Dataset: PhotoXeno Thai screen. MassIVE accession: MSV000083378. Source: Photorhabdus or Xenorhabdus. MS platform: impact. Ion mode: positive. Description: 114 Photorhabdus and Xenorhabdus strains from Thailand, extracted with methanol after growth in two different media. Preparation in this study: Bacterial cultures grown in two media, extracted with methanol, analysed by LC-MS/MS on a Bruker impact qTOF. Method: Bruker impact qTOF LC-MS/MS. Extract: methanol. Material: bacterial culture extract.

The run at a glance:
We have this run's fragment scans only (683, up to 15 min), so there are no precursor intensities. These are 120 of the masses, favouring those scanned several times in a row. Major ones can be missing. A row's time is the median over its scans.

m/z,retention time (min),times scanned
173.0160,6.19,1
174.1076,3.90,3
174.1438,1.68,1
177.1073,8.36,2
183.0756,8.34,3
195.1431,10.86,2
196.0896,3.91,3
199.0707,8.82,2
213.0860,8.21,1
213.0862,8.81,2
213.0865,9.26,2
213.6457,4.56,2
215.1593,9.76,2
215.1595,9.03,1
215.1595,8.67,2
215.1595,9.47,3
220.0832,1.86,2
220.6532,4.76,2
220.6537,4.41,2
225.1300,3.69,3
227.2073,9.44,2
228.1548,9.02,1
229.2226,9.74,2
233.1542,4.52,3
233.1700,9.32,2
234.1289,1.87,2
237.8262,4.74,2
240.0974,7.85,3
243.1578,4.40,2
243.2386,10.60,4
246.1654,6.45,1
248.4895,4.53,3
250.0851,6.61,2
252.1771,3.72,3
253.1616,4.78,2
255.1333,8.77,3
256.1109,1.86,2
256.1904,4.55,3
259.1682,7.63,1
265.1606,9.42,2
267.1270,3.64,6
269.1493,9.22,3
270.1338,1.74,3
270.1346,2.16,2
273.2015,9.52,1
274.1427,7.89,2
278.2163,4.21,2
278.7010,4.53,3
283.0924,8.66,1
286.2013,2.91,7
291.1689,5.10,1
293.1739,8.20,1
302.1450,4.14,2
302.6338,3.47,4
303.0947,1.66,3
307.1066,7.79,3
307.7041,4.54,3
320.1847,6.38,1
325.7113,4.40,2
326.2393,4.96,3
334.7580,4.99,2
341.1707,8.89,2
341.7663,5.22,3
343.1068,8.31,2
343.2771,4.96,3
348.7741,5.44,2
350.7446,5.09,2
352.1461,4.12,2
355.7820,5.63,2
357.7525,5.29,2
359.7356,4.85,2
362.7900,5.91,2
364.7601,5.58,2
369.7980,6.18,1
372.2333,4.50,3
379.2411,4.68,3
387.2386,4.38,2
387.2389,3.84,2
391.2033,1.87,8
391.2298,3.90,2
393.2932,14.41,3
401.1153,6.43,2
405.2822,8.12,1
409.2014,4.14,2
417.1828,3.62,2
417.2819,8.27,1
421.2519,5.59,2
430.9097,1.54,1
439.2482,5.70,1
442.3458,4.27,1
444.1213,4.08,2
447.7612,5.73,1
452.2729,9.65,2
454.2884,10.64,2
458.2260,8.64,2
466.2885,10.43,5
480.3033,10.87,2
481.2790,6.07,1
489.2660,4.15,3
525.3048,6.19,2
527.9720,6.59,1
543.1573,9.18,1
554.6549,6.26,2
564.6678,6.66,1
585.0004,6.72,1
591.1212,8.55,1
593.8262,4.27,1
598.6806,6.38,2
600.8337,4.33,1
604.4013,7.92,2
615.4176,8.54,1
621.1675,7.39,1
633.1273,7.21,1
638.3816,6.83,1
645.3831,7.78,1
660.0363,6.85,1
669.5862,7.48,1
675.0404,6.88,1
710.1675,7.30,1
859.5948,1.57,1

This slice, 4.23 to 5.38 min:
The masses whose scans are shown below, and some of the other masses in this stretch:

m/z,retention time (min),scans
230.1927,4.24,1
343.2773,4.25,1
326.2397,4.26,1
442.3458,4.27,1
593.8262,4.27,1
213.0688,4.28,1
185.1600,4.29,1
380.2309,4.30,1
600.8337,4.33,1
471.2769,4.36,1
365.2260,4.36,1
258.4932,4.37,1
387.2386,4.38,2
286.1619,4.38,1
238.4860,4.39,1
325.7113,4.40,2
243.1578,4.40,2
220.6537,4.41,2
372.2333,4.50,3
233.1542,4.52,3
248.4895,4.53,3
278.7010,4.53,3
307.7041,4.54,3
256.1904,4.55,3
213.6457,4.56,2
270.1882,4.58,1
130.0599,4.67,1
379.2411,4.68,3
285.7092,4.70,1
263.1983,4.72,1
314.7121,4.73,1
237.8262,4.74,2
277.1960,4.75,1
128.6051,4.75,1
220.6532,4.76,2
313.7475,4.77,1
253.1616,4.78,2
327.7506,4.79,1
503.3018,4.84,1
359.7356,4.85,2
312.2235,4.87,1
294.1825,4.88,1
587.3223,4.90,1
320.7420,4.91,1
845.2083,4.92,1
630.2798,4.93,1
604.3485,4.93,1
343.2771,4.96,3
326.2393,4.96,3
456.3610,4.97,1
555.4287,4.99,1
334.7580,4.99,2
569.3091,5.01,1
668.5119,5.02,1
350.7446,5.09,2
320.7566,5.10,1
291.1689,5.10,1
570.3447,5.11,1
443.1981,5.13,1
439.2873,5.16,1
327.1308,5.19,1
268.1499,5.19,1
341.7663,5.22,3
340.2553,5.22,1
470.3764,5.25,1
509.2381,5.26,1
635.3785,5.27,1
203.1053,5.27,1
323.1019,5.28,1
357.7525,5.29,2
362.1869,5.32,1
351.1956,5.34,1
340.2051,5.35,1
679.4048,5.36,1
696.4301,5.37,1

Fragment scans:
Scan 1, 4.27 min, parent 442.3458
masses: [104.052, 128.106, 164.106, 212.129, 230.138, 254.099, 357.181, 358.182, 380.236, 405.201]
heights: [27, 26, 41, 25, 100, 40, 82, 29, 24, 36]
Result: No annotation.

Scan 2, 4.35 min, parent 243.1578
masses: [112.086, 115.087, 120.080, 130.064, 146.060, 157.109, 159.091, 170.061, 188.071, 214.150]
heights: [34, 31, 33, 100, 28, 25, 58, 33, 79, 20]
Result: Unknown.

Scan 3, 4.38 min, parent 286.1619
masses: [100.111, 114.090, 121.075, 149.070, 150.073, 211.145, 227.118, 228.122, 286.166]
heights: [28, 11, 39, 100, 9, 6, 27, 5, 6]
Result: Ion formula probably C15H20N5O+. A better scan would help confirm this. Estimated probability 0.76.

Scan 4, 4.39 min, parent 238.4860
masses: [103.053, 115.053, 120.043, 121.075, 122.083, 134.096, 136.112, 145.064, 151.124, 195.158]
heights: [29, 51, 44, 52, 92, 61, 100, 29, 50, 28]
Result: Not annotated.

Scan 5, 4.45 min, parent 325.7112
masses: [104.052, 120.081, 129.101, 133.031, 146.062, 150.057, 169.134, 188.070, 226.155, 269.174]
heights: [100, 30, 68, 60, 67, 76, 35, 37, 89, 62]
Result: Unknown.

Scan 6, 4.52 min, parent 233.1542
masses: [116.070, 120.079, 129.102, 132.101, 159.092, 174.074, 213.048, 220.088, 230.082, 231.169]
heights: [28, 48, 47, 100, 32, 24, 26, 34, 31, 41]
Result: No annotation.

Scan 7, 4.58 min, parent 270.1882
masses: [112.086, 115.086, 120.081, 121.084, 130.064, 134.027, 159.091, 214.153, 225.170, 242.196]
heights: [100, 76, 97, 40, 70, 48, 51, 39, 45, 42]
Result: Candidate ion formulas, none certain: C12H24N5O2+ 0.21. By mass alone: 115.086 C5H11N2O+.

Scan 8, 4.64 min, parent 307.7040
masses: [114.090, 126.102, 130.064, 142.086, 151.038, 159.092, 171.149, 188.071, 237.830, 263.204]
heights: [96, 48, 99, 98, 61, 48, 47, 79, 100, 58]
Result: Unknown.

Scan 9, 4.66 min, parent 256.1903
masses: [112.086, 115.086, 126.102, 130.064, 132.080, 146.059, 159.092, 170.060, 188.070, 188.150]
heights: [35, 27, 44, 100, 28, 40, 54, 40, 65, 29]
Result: Unknown.

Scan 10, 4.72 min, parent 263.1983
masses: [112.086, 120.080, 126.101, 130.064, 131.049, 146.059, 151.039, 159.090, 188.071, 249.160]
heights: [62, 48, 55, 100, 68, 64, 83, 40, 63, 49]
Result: Unknown.

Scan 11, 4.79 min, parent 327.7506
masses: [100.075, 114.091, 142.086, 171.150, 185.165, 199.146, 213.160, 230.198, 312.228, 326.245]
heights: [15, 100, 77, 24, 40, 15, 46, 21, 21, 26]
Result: No annotation.

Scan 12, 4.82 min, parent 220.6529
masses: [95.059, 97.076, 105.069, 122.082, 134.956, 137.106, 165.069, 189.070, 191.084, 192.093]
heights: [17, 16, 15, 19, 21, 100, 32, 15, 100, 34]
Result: No annotation.

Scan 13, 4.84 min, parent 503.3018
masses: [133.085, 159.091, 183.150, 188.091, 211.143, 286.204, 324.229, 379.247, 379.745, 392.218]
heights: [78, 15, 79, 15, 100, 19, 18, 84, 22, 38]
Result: Composition C22H47O12+; not identified further. A better scan would help confirm this. Some main peaks are unassigned, so the spectrum may be mixed.

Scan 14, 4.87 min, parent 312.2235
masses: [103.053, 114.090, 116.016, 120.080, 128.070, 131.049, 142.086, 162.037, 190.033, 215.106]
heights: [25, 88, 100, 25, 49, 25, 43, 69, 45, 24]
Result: No confident match or formula.

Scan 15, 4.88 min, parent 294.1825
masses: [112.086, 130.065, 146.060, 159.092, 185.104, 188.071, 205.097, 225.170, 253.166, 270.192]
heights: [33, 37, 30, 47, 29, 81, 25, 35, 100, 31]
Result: No annotation.

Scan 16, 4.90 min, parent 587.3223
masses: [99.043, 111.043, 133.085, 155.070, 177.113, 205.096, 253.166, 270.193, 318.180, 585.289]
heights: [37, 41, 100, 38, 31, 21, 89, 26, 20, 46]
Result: Fragments: 155.070 C8H11O3+, 133.085 C6H13O3+, 111.043 C6H7O2+, 99.043 C5H7O2+. Ion formula probably C26H51O14+. Estimated probability 0.63.

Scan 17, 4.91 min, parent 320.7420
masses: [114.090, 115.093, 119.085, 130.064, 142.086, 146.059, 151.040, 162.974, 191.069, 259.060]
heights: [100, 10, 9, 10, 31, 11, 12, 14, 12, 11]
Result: Unknown.

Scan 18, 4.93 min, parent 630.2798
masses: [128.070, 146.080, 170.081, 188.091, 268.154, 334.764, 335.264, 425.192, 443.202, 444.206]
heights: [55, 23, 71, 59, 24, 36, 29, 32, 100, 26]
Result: No confident match or formula.

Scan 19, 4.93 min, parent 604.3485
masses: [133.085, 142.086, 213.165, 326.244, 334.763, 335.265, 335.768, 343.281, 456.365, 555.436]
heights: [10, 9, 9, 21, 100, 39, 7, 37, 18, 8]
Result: Ion formula probably C26H54NO14+. This ion alone may not settle the call.

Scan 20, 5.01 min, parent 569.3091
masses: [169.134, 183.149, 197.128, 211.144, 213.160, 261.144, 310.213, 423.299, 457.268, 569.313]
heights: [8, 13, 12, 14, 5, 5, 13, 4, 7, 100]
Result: Ion formula probably C24H50NaO13+. This ion alone may not settle the call.

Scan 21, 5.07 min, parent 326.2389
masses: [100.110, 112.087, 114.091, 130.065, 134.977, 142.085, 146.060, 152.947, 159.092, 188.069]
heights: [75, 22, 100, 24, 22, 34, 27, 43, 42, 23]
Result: By mass alone: 100.110 C6H14N+.

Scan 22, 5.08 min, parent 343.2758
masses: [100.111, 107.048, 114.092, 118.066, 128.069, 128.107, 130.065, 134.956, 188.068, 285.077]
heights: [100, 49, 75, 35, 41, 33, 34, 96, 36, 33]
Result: By mass alone: 100.111 C6H14N+.

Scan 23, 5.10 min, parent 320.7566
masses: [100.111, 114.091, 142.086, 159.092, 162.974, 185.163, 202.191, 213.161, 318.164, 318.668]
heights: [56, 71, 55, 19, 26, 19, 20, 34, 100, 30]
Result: By mass alone: 100.111 C6H14N+.

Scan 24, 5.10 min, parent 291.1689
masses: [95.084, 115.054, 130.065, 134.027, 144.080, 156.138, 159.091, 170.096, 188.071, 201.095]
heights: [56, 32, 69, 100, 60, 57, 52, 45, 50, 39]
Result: Fragments: 144.080 C10H10N+, 130.065 C9H8N+. Ion C16H23N2O3+, likely [M+H]+ of C16H22N2O3; structure open. Estimated probability 0.75.

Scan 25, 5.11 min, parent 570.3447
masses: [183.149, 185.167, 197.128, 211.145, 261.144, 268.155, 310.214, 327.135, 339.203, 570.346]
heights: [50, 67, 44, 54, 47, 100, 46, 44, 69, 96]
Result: Ion C27H48N5O8+, likely [M+H]+ of C27H47N5O8; structure open. A better scan would help confirm this. Estimated probability 0.83.

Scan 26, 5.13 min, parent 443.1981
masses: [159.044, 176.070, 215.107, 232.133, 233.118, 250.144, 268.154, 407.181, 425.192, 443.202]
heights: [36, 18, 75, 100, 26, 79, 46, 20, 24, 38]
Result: Fragment formulas: 268.154 C14H22NO4+, 250.144 C14H20NO3+, 232.133 C14H18NO2+, 215.107 C14H15O2+. Likely Amicoumacin B, CC(C)CC(NC(=O)C(O)C(O)C(N)CC(=O)O)C(O)Cc1cccc(O)c1C(=O)O (C20H30N2O9, [M+H]+). Estimated probability 0.74.
Chance of each structure for C20H30N2O9 [M+H]+:
- Amicoumacin B, CC(C)CC(NC(=O)C(O)C(O)C(N)CC(=O)O)C(O)Cc1cccc(O)c1C(=O)O (0.74)
- none of these (0.26)

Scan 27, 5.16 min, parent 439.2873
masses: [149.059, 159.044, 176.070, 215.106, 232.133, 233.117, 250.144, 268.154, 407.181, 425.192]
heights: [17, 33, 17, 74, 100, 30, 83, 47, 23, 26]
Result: Ion formula probably C22H39N4O5+. Estimated probability 0.59.

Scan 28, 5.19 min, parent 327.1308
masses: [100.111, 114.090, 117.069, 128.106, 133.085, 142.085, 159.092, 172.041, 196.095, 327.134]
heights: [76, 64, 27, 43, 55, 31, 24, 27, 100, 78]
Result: Ion formula probably C18H19N2O4+. The call may need more than this one scan. Estimated probability 0.63.
Chance of each structure for C18H18N2O4 [M+H]+:
- O=C1NC(Cc2ccc(O)c(O)c2)C(=O)NC1Cc1ccccc1 (0.23)
- none of these (0.77)

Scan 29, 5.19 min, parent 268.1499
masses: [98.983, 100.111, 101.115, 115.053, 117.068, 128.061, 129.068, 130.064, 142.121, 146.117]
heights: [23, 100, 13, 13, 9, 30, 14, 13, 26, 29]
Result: Candidate ion formulas, none certain: C14H22NO4+ 0.11. By mass alone: 100.111 C6H14N+.

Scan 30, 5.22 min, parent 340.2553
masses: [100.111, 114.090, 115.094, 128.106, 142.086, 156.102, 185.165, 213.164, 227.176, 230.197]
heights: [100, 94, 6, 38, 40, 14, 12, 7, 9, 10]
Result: Candidate ion formulas, none certain: C18H34N3O3+ 0.08. By mass alone: 100.111 C6H14N+.

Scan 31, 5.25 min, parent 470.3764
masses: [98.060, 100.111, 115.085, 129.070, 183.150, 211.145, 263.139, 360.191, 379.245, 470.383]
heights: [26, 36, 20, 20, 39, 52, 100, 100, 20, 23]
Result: By mass alone: 129.070 C10H9+, 115.085 C5H11N2O+, 100.111 C6H14N+.

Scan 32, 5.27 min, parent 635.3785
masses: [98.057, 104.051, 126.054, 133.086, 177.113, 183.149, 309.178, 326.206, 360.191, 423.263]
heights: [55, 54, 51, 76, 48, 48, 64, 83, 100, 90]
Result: Composition C28H59O15+; not identified further. A better scan would help confirm this. Some main peaks are unassigned, so the spectrum may be mixed.

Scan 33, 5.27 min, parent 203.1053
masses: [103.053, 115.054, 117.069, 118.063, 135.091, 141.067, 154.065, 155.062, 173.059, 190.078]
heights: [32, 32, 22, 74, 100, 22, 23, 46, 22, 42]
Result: Ion formula probably C13H15O2+. A better scan would help confirm this. Some main peaks are unassigned, so the spectrum may be mixed.

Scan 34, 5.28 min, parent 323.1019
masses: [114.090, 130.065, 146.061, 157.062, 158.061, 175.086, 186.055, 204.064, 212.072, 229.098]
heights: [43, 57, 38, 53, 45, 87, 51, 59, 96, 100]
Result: Reads as calcium adduct ion (CaC14H21NO5+). Estimated probability 0.53.

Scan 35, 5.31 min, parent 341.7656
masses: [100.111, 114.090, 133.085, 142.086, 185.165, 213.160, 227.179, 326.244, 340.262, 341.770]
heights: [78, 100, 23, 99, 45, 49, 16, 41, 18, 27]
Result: By mass alone: 100.111 C6H14N+.

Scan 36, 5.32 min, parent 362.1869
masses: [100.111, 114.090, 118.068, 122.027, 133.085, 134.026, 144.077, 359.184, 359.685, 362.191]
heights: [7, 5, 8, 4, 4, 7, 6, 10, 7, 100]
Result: By mass alone: 100.111 C6H14N+.

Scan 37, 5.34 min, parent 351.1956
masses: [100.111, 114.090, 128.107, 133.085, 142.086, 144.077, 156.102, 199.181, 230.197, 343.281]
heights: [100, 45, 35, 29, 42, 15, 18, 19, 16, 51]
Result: By mass alone: 100.111 C6H14N+.

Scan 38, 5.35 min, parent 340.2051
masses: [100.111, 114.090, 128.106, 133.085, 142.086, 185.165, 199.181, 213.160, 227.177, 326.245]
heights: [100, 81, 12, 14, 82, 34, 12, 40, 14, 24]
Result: By mass alone: 100.111 C6H14N+.

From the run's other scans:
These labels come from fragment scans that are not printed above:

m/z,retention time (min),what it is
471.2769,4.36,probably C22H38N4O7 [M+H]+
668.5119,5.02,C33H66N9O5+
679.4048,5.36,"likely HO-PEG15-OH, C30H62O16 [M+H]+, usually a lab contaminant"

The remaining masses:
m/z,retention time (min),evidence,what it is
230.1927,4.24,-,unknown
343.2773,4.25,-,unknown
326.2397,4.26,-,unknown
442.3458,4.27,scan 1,unknown
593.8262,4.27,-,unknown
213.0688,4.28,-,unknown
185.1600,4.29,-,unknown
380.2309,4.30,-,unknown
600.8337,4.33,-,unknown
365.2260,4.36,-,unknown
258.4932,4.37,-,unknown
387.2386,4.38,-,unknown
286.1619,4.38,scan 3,tentatively C15H20N5O+
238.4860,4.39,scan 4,unknown
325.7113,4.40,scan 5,unknown
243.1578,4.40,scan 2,unknown
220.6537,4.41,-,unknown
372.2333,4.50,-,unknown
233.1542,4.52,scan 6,unknown
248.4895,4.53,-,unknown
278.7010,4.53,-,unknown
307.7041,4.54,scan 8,unknown
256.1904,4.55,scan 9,unknown
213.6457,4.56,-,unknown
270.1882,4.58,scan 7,unknown
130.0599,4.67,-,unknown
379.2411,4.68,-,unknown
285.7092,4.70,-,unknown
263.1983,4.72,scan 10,unknown
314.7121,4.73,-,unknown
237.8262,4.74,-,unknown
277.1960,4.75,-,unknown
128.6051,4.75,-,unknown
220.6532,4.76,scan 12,unknown
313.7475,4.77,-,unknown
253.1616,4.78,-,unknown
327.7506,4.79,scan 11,unknown
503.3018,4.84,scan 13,probably C22H47O12+ (the spectrum may be mixed)
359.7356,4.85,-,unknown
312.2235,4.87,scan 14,unknown
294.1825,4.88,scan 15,unknown
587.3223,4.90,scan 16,tentatively C26H51O14+
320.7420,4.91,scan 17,unknown
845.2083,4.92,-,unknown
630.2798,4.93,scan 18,unknown
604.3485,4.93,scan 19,tentatively C26H54NO14+
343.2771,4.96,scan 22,unknown
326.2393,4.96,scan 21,unknown
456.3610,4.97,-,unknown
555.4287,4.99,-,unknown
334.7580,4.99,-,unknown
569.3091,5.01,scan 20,tentatively C24H50NaO13+
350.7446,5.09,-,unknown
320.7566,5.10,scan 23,unknown
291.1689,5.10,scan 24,probably C16H22N2O3 [M+H]+
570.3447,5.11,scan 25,probably C27H47N5O8 [M+H]+
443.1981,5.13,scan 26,"likely Amicoumacin B, C20H30N2O9 [M+H]+"
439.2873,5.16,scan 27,tentatively C22H39N4O5+
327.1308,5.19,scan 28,tentatively C18H19N2O4+
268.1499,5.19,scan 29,unknown
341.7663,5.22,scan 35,unknown
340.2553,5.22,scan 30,unknown
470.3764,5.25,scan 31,unknown
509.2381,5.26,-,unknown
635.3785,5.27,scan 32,probably C28H59O15+ (the spectrum may be mixed)
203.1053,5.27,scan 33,tentatively C13H15O2+ (the spectrum may be mixed)
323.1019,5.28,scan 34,probably a calcium adduct ion
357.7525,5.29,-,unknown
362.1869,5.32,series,"likely a PEG-type polymer or detergent, one of a series with steps of C2H4O"
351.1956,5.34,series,"likely a PEG-type polymer or detergent, one of a series with steps of C2H4O"
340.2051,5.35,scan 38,unknown
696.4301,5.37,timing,"probably [M+NH4]+ of the molecule that gives 679.4048 (likely HO-PEG15-OH), usually a lab contaminant"

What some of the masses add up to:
- At 5.36 min, 2 masses probably come from one molecule, likely HO-PEG15-OH (C30H62O16), usually a lab contaminant: 679.4048 [M+H]+ and 696.4301 [M+NH4]+.